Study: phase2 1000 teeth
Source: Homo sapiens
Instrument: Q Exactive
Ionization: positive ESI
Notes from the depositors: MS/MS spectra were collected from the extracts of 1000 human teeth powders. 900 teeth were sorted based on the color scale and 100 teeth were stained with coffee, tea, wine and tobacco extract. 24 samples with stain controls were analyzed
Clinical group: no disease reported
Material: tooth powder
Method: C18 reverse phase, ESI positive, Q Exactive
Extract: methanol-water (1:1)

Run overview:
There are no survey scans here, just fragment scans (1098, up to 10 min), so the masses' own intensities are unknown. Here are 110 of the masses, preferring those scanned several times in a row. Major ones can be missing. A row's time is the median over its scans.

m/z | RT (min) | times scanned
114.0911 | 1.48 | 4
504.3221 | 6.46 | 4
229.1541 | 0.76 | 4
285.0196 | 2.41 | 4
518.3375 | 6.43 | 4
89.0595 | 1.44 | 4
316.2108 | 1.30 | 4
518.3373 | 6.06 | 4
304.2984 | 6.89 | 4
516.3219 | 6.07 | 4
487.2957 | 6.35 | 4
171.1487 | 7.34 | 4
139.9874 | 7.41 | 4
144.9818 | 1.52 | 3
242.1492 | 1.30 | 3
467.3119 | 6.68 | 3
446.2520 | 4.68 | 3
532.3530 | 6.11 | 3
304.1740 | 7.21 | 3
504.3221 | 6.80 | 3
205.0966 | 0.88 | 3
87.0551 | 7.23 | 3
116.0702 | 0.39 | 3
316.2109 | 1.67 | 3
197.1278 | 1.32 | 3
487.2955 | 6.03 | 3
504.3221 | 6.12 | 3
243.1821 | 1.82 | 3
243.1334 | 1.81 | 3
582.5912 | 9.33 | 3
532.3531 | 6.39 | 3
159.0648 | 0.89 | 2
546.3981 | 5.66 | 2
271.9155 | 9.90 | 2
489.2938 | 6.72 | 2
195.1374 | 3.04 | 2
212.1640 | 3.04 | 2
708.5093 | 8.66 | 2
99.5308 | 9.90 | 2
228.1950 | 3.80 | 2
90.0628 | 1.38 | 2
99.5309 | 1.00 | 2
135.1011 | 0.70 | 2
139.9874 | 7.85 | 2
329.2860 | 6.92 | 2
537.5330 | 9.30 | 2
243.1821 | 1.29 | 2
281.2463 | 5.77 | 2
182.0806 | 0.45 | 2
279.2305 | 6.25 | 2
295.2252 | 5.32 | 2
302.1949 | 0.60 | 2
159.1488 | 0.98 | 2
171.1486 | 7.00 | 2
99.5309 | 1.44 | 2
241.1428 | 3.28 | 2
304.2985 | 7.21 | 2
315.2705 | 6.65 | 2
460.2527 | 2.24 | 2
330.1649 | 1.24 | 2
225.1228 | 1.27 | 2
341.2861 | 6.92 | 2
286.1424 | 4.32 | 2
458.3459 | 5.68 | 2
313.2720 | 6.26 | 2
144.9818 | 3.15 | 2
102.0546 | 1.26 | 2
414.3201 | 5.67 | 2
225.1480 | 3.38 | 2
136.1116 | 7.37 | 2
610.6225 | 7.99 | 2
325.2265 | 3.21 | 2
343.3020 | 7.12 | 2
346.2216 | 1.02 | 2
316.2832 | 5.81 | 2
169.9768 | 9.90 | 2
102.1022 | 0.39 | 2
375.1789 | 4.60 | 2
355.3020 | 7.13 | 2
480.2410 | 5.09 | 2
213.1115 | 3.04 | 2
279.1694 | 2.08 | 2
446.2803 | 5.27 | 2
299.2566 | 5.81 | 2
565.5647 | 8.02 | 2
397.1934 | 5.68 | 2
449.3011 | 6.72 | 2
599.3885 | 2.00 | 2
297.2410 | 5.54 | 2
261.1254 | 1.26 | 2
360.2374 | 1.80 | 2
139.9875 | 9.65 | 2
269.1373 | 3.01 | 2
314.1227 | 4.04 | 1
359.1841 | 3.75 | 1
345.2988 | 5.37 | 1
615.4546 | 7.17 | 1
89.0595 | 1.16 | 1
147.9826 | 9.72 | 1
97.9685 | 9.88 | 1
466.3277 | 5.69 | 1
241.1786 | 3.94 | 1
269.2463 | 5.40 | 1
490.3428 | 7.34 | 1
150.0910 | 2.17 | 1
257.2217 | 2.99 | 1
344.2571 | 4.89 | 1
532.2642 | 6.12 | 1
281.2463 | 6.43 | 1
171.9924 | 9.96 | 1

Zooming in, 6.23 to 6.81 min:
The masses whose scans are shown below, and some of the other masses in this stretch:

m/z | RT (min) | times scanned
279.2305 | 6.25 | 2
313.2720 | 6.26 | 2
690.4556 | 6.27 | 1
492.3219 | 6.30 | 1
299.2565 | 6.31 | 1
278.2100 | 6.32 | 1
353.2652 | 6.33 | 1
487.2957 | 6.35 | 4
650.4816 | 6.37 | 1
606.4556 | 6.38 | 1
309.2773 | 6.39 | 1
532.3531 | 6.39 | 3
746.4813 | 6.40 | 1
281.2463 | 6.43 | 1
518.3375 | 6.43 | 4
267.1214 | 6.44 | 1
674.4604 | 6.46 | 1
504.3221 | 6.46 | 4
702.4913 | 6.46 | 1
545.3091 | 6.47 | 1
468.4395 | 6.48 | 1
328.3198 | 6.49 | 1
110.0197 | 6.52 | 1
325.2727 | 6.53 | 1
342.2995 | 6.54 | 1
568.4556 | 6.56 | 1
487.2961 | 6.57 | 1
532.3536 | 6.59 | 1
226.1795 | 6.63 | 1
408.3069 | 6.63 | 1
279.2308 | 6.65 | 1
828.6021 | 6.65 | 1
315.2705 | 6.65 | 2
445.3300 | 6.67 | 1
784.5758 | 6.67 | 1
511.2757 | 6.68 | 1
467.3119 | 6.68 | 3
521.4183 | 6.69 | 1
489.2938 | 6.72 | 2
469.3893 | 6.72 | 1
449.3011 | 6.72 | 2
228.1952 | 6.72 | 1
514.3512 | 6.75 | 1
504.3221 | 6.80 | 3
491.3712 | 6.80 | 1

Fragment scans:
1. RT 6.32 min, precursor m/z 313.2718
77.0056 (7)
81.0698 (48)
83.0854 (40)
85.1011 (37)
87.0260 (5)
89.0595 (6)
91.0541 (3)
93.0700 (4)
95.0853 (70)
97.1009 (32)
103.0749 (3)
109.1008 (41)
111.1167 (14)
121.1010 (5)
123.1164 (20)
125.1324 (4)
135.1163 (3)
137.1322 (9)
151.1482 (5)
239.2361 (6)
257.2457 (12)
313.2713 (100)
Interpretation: Ion formula C19H37O3+; adduct and structure open. Class: Glycerolipids.
Peak assignments:
- 313.2713 precursor
- 239.2361 C16H31O+ (C3H6O2 lost)
- 151.1482 C11H19+ (C8H18O3 lost)
- 137.1322 C10H17+ (C9H20O3 lost)
- 125.1324 C9H17+ (C10H20O3 lost)
- 123.1164 C9H15+ (C10H22O3 lost)
- 121.1010 C9H13+
- 111.1167 C8H15+
- 109.1008 C8H13+
- 97.1009 C7H13+
- 95.0853 C7H11+
- 93.0700 C7H9+
- 85.1011 C6H13+
- 83.0854 C6H11+
- 81.0698 C6H9+

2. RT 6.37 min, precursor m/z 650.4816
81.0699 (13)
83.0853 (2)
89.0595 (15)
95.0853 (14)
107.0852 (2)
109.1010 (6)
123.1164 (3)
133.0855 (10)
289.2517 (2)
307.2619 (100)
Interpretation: Ion C34H68NO10+, likely [M+NH4]+ of C34H64O10; structure open. Class: Fatty Acyls.
Ranked candidates for C34H64O10 [M+NH4]+:
- CCCCCC=CCC=CCCCCCCCC(=O)OCCOCCOCCOCCOCCOCCOCCOCCO (in silico) (19%)
- something else (81%)
Peak assignments:
- 307.2619 C20H35O2+
- 109.1010 C8H13+
- 95.0853 C7H11+
- 81.0699 C6H9+

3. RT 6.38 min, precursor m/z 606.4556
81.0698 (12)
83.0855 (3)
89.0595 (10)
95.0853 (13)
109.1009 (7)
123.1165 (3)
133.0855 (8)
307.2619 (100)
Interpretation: Ion C32H64NO9+, likely [M+NH4]+ of C32H60O9; structure open. Class: Fatty Acyls.
Ranked candidates for C32H60O9 [M+NH4]+:
- CCCCCC=CCC=CCCCCCCCC(=O)OCCOCCOCCOCCOCCOCCOCCO (in silico) (18%)
- something else (82%)
Peak assignments:
- 307.2619 C20H35O2+
- 109.1009 C8H13+
- 95.0853 C7H11+
- 81.0698 C6H9+

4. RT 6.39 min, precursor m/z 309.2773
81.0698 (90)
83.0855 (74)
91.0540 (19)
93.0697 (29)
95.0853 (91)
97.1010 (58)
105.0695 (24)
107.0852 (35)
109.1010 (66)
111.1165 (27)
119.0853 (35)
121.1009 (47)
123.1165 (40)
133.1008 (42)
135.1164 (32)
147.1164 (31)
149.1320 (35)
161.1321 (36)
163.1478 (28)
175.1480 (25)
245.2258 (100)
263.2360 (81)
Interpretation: [M+H]+ of FA 18:2 ethyl ester, C20H36O2; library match, given at the level the spectrum supports. Double-bond position and branching are not determined. Compound class: fatty acid ester.
Peak assignments:
- 263.2360 C18H31O+ (C2H6O lost)
- 245.2258 C18H29+
- 163.1478 C12H19+ (C8H18O2 lost)
- 161.1321 C12H17+
- 149.1320 C11H17+ (C9H20O2 lost)
- 147.1164 C11H15+
- 135.1164 C10H15+ (C10H22O2 lost)
- 133.1008 C10H13+
- 123.1165 C9H15+ (C11H22O2 lost)
- 121.1009 C9H13+ (C11H24O2 lost)
- 119.0853 C9H11+
- 111.1165 C8H15+ (C12H22O2 lost)
- 109.1010 C8H13+
- 107.0852 C8H11+
- 105.0695 C8H9+
- 97.1010 C7H13+
- 95.0853 C7H11+
- 93.0697 C7H9+
- 91.0540 C7H7+
- 83.0855 C6H11+
- 81.0698 C6H9+

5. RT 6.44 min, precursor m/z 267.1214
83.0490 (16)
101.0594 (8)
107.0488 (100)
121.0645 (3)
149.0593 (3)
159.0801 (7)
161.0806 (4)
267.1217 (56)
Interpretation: Ion formula C14H19O5+; adduct and structure open.
Peak assignments:
- 267.1217 precursor
- 161.0806 C7H13O4+ (C7H6O lost)
- 159.0801 C11H11O+ (C3H8O4 lost)
- 107.0488 C7H7O+ (C7H12O4 lost)
- 101.0594 C5H9O2+ (C9H10O3 lost)
- 83.0490 C5H7O+ (C9H12O4 lost)

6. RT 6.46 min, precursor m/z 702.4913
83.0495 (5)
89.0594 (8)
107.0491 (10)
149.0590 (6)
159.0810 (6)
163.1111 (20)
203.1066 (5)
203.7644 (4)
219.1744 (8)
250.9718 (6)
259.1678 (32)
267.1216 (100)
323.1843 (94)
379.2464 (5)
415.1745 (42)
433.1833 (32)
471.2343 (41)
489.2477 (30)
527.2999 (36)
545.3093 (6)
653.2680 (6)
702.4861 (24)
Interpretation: Tentatively COCC(COC)(COC(=O)CCc1cc(C(C)(C)C)c(O)c(C(C)(C)C)c1)COC(=O)CCc1cc(C(C)(C)C)c(O)c(C(C)(C)C)c1 or a related isomer (C41H64O8, [M+NH4]+).
Peak assignments:
- 702.4861 precursor
- 545.3093 C31H45O8+ (C10H23N lost)
- 489.2477 C27H37O8+
- 433.1833 C23H29O8+
- 379.2464 C22H35O5+
- 323.1843 C18H27O5+
- 267.1216 C14H19O5+
- 259.1678 C17H23O2+
- 219.1744 C15H23O+
- 203.1066 C13H15O2+
- 163.1111 C11H15O+
- 159.0810 C11H11O+
- 149.0590 C9H9O2+
- 107.0491 C7H7O+
- 83.0495 C5H7O+

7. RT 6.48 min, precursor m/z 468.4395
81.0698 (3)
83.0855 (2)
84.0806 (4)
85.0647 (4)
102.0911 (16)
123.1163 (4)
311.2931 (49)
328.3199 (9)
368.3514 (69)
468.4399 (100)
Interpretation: [M+H]+ of C29H57NO3; probably CCCCCCCCCCCCCCCCCC(=O)OCCN1C(C)(C)CC(O)CC1(C)C or a near isomer. Class: Fatty Acyls.
Peak assignments:
- 468.4399 precursor
- 368.3514 C23H46NO2+ (C6H12O lost)
- 328.3199 C20H42NO2+ (C9H16O lost)
- 311.2931 C20H39O2+ (C9H19NO lost)
- 123.1163 C9H15+
- 102.0911 C5H12NO+
- 85.0647 C5H9O+
- 84.0806 C5H10N+

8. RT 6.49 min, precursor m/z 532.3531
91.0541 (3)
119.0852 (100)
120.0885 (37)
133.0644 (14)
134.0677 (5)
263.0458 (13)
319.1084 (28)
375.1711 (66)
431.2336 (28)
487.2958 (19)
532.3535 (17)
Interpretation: Mass differences fit C2H7N to 487.2958. By mass alone: 119.0852 C9H11+. Formula: undetermined. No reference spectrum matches.

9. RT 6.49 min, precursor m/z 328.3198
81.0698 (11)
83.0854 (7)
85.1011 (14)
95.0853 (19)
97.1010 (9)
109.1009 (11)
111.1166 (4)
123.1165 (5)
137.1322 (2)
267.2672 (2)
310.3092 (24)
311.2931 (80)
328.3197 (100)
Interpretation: [M+H]+ of C20H41NO2; probably NAE 18:0, CCCCCCCCCCCCCCCCCC(=O)NCCO or a near isomer. Class: Organonitrogen compounds.
Peak assignments:
- 328.3197 precursor
- 311.2931 C20H39O2+ (NH3 lost)
- 310.3092 C20H40NO+ (H2O lost)
- 123.1165 C9H15+
- 111.1166 C8H15+
- 109.1009 C8H13+
- 97.1010 C7H13+
- 95.0853 C7H11+
- 85.1011 C6H13+
- 83.0854 C6H11+
- 81.0698 C6H9+

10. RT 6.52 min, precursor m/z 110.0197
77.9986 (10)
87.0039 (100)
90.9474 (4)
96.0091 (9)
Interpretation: Reads as inorganic or metal-containing ion.

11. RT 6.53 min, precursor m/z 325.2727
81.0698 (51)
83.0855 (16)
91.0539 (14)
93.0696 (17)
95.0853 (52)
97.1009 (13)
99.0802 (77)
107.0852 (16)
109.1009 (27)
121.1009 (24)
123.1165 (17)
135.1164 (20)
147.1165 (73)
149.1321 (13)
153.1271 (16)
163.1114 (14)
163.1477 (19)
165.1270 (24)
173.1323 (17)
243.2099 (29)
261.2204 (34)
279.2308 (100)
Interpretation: Ion formula C20H37O3+; adduct and structure open. Class: Fatty Acyls.
Peak assignments:
- 279.2308 C18H31O2+ (C2H6O lost)
- 261.2204 C18H29O+
- 243.2099 C18H27+
- 173.1323 C13H17+
- 165.1270 C11H17O+ (C9H20O2 lost)
- 163.1477 C12H19+ (C8H18O3 lost)
- 163.1114 C11H15O+
- 153.1271 C10H17O+ (C10H20O2 lost)
- 149.1321 C11H17+ (C9H20O3 lost)
- 147.1165 C11H15+
- 135.1164 C10H15+ (C10H22O3 lost)
- 123.1165 C9H15+
- 121.1009 C9H13+
- 109.1009 C8H13+
- 107.0852 C8H11+
- 99.0802 C6H11O+
- 97.1009 C7H13+
- 95.0853 C7H11+
- 93.0696 C7H9+
- 91.0539 C7H7+
- 83.0855 C6H11+
- 81.0698 C6H9+

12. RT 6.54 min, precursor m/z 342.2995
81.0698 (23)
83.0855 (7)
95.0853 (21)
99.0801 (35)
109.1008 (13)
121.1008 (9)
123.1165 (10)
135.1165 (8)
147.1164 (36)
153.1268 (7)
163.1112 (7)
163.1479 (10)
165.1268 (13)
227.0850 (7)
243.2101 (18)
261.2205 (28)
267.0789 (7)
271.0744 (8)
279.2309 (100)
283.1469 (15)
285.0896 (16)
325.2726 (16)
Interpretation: Tentatively the lipid FA 18:2;O ethyl ester (C20H36O3, [M+NH4]+).
Peak assignments:
- 325.2726 C20H37O3+ (NH3 lost)
- 279.2309 C18H31O2+
- 261.2205 C18H29O+
- 243.2101 C18H27+
- 165.1268 C11H17O+
- 163.1479 C12H19+
- 163.1112 C11H15O+
- 153.1268 C10H17O+ (C10H23NO2 lost)
- 147.1164 C11H15+
- 135.1165 C10H15+
- 123.1165 C9H15+
- 121.1008 C9H13+
- 109.1008 C8H13+
- 99.0801 C6H11O+
- 95.0853 C7H11+
- 83.0855 C6H11+
- 81.0698 C6H9+

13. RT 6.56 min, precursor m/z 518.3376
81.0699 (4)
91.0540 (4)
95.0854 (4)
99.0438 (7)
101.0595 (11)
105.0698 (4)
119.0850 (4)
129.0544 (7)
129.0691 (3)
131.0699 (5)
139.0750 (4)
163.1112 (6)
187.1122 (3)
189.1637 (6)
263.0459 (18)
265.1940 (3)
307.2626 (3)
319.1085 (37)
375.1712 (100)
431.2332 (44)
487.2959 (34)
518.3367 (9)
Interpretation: Mass differences fit CH5N to 487.2959. By mass alone: 163.1112 C11H15O+, 131.0699 C6H11O3+, 129.0544 C6H9O3+, 101.0595 C5H9O2+, 99.0438 C5H7O2+. Tentative formulas, best first: C30H49NO4P+ 0.32. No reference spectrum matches.

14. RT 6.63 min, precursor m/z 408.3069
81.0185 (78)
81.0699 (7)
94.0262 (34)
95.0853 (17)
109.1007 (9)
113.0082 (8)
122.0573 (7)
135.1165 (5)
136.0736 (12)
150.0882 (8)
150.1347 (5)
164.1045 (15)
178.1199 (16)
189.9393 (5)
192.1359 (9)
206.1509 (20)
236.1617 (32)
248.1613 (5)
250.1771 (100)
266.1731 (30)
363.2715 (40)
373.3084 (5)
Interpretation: Ion C22H43NNaO4+, likely [M+Na]+ of C22H43NO4; structure open. This ion alone may not settle the call.
Peak assignments:
- 266.1731 C13H25NNaO3+ (C9H18O lost)
- 250.1771 C13H25NNaO2+ (C9H18O2 lost)
- 248.1613 C13H23NNaO2+ (C9H20O2 lost)
- 236.1617 C12H23NNaO2+ (C10H20O2 lost)
- 206.1509 C11H21NNaO+
- 192.1359 C10H19NNaO+
- 178.1199 C9H17NNaO+
- 164.1045 C8H15NNaO+
- 150.0882 C7H13NNaO+
- 136.0736 C6H11NNaO+
- 135.1165 C10H15+
- 122.0573 C5H9NNaO+
- 109.1007 C8H13+
- 95.0853 C7H11+
- 94.0262 C3H5NNaO+
- 81.0699 C6H9+

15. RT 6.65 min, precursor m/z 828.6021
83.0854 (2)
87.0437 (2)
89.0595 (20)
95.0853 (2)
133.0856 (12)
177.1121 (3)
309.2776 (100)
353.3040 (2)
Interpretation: Tentatively CCCCCCCCC=CCCCCCCCC(=O)OCCOCCOCCOCCOCCOCCOCCOCCOCCOCCOCCOCCO or a related isomer (C42H82O14, [M+NH4]+).
Peak assignments:
- 309.2776 C20H37O2+
- 133.0856 C6H13O3+
- 89.0595 C4H9O2+

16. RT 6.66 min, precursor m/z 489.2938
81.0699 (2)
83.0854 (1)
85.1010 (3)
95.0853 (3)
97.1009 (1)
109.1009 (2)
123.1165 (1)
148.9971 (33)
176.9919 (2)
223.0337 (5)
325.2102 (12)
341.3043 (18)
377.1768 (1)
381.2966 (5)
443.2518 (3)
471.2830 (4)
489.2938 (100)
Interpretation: Ion C23H47NaO7P+, likely [M+Na]+ of C23H47O7P; structure open. Class: Glycerophospholipids.
Ranked candidates for C23H47O7P [M+Na]+:
- CCCCCCCCCCCCCCCCCC(=O)OCC(O)COP(=O)(O)OCC (in silico) (15%)
- CCCCCCCCCCCCCCCCCC(=O)OCC(O)COP(=O)(OC)OC (in silico) (3%)
- something else (82%)
Peak assignments:
- 489.2938 precursor
- 471.2830 C23H45NaO6P+ (H2O lost)
- 443.2518 C21H41NaO6P+ (C2H6O lost)
- 381.2966 C21H42NaO4+ (C2H5O3P lost)
- 341.3043 C21H41O3+ (C2H6NaO4P lost)
- 223.0337 C5H13NaO6P+
- 176.9919 C3H7NaO5P+
- 148.9971 C2H7NaO4P+
- 109.1009 C8H13+
- 95.0853 C7H11+
- 85.1010 C6H13+
- 81.0699 C6H9+

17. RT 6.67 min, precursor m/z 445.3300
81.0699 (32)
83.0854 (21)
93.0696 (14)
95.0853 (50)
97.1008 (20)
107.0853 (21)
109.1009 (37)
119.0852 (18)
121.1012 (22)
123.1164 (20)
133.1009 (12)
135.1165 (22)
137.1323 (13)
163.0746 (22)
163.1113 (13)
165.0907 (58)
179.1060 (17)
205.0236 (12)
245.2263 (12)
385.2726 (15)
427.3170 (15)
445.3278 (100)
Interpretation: Ion formula C28H45O4+; adduct and structure open.
Peak assignments:
- 445.3278 precursor
- 385.2726 C25H37O3+ (C3H8O lost)
- 245.2263 C18H29+
- 179.1060 C11H15O2+
- 165.0907 C10H13O2+
- 163.1113 C11H15O+
- 163.0746 C10H11O2+
- 137.1323 C10H17+
- 135.1165 C10H15+
- 133.1009 C10H13+
- 123.1164 C9H15+
- 121.1012 C9H13+
- 119.0852 C9H11+
- 109.1009 C8H13+
- 107.0853 C8H11+
- 97.1008 C7H13+
- 95.0853 C7H11+
- 93.0696 C7H9+
- 83.0854 C6H11+
- 81.0699 C6H9+

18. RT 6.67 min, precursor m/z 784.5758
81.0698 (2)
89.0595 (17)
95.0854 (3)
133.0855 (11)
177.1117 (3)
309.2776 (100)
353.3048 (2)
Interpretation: Ion C40H82NO13+, likely [M+NH4]+ of C40H78O13; structure open.
Ranked candidates for C40H78O13 [M+NH4]+:
- CCCCCCCCC=CCCCCCCCC(=O)OCCOCCOCCOCCOCCOCCOCCOCCOCCOCCOCCO (in silico) (20%)
- something else (80%)
Peak assignments:
- 309.2776 C20H37O2+
- 133.0855 C6H13O3+
- 89.0595 C4H9O2+

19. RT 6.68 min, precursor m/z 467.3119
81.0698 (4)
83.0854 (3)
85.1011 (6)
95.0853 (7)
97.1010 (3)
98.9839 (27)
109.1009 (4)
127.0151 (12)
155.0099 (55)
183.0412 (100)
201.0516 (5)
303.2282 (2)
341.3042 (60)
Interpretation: Appears at about the same time as scan 16, and together they fit one molecule, C23H47O7P, as [M+Na]+ there and [M+H]+ here. That would make the ion C23H48O7P+.
Ranked candidates for C23H47O7P [M+H]+:
- CCCCCCCCCCCCCCCCCC(=O)OCC(O)COP(=O)(O)OCC (in silico) (20%)
- something else (80%)
Peak assignments:
- 341.3042 C21H41O3+ (C2H7O4P lost)
- 201.0516 C5H14O6P+
- 183.0412 C5H12O5P+
- 155.0099 C3H8O5P+
- 127.0151 C2H8O4P+
- 98.9839 H4O4P+
- 95.0853 C7H11+
- 85.1011 C6H13+
- 81.0698 C6H9+

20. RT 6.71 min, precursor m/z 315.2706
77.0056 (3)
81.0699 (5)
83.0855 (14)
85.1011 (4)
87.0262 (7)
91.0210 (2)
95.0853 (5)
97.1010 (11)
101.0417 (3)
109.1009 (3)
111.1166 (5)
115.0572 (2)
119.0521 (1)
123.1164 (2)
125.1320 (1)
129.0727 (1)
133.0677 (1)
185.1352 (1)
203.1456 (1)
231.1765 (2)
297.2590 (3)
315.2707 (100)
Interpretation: Ion C19H39OS+, likely [M+H]+ of C19H38OS; structure open.
Peak assignments:
- 315.2707 precursor
- 297.2590 C19H37S+ (H2O lost)
- 231.1765 C13H27OS+ (C6H12 lost)
- 203.1456 C11H23OS+ (C8H16 lost)
- 185.1352 C11H21S+ (C8H18O lost)
- 133.0677 C6H13OS+ (C13H26 lost)
- 129.0727 C7H13S+ (C12H26O lost)
- 125.1320 C9H17+ (C10H22OS lost)
- 123.1164 C9H15+
- 119.0521 C5H11OS+ (C14H28 lost)
- 115.0572 C6H11S+
- 111.1166 C8H15+
- 109.1009 C8H13+
- 101.0417 C5H9S+
- 97.1010 C7H13+
- 95.0853 C7H11+
- 91.0210 C3H7OS+
- 87.0262 C4H7S+
- 85.1011 C6H13+
- 83.0855 C6H11+
- 81.0699 C6H9+
- 77.0056 C2H5OS+

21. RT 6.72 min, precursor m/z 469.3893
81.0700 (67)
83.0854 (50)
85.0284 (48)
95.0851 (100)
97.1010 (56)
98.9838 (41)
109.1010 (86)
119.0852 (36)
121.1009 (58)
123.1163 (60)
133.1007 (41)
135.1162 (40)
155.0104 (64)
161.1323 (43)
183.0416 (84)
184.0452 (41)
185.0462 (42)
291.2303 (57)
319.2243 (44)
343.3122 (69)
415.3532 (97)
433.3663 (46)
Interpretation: Best ion formula, uncertain: C28H53O5+. A better scan would help confirm this.
Peak assignments:
- 433.3663 C28H49O3+ (2 H2O lost)
- 161.1323 C12H17+
- 135.1162 C10H15+
- 133.1007 C10H13+
- 123.1163 C9H15+
- 121.1009 C9H13+
- 119.0852 C9H11+
- 109.1010 C8H13+
- 97.1010 C7H13+
- 95.0851 C7H11+
- 85.0284 C4H5O2+
- 83.0854 C6H11+
- 81.0700 C6H9+

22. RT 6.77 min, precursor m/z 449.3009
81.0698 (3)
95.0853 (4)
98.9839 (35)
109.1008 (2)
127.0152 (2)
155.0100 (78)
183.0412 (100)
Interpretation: Ion formula C23H46O6P+; adduct and structure open. This ion alone may not settle the call.
Peak assignments:
- 183.0412 C5H12O5P+
- 155.0100 C3H8O5P+
- 98.9839 H4O4P+

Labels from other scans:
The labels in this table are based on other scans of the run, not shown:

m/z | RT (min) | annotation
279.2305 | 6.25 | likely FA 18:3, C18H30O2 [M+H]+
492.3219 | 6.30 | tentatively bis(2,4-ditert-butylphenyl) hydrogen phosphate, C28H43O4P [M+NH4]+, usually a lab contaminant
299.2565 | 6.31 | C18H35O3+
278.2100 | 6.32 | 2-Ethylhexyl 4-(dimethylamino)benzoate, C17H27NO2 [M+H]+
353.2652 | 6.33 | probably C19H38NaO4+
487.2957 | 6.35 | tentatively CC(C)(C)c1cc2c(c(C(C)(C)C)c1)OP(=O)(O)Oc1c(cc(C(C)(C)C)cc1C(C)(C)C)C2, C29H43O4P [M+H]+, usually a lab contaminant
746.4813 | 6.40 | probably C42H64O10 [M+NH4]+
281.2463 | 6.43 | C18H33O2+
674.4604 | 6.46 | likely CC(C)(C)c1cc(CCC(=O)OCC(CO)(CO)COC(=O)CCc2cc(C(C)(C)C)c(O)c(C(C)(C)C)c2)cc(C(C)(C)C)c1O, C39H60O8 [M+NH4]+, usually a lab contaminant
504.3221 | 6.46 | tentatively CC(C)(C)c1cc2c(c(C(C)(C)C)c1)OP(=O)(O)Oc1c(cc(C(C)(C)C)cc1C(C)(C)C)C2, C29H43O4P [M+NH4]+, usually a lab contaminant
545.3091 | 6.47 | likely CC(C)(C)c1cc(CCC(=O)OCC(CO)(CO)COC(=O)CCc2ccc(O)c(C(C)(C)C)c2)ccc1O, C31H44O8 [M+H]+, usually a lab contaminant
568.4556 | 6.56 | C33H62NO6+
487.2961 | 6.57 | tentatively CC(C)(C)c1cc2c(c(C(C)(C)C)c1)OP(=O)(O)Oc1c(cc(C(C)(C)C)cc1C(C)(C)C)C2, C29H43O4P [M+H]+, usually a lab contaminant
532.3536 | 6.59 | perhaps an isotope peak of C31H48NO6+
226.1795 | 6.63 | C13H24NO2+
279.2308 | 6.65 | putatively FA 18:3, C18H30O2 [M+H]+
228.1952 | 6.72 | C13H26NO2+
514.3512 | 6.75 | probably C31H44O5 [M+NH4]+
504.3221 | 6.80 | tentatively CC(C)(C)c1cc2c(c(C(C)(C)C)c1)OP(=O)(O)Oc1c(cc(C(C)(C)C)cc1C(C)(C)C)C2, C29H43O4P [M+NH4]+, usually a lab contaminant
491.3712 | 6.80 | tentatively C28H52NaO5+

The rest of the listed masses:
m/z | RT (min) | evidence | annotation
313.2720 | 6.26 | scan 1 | C19H37O3+
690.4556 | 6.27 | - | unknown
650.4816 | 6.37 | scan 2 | probably C34H64O10 [M+NH4]+
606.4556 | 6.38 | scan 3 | probably C32H60O9 [M+NH4]+
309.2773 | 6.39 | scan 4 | putatively FA 18:2 ethyl ester, C20H36O2 [M+H]+
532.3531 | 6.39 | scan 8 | unknown
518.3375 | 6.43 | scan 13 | unknown
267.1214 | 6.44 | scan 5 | C14H19O5+
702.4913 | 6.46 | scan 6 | tentatively COCC(COC)(COC(=O)CCc1cc(C(C)(C)C)c(O)c(C(C)(C)C)c1)COC(=O)CCc1cc(C(C)(C)C)c(O)c(C(C)(C)C)c1 or an isomer, C41H64O8 [M+NH4]+, usually a lab contaminant
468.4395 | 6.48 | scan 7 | likely CCCCCCCCCCCCCCCCCC(=O)OCCN1C(C)(C)CC(O)CC1(C)C or an isomer, C29H57NO3 [M+H]+, usually a lab contaminant
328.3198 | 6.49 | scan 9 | likely NAE 18:0 or an isomer, C20H41NO2 [M+H]+
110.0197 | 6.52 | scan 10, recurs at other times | probably an inorganic or metal-containing ion (perhaps background, or a peak's tail)
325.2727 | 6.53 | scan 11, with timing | probably [M+H]+ of the molecule that gives 342.2995 (tentatively FA 18:2;O ethyl ester)
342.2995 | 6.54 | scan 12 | tentatively FA 18:2;O ethyl ester, C20H36O3 [M+NH4]+
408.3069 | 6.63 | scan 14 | probably C22H43NO4 [M+Na]+
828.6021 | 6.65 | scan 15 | tentatively CCCCCCCCC=CCCCCCCCC(=O)OCCOCCOCCOCCOCCOCCOCCOCCOCCOCCOCCOCCO or an isomer, C42H82O14 [M+NH4]+, usually a lab contaminant
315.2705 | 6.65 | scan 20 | probably C19H38OS [M+H]+
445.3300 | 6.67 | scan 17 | C28H45O4+
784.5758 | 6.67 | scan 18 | probably C40H78O13 [M+NH4]+
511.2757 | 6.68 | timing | probably [M+2Na-H]+ of the molecule that gives 467.3119 (C23H47O7P)
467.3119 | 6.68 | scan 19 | probably C23H47O7P [M+H]+
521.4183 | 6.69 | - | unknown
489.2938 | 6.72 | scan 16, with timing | probably [M+Na]+ of the molecule that gives 467.3119 (C23H47O7P)
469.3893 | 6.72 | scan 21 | tentatively C28H53O5+
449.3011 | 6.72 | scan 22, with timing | probably [M+H-H2O]+ of the molecule that gives 467.3119 (C23H47O7P)

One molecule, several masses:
- At 6.54 min, 2 masses probably come from one molecule, tentatively FA 18:2;O ethyl ester (C20H36O3): 342.2995 [M+NH4]+ and 325.2727 [M+H]+.
- At 6.68 min, 4 masses probably come from one molecule, C23H47O7P: 467.3119 [M+H]+, 489.2938 [M+Na]+, 449.3011 [M+H-H2O]+ and 511.2757 [M+2Na-H]+.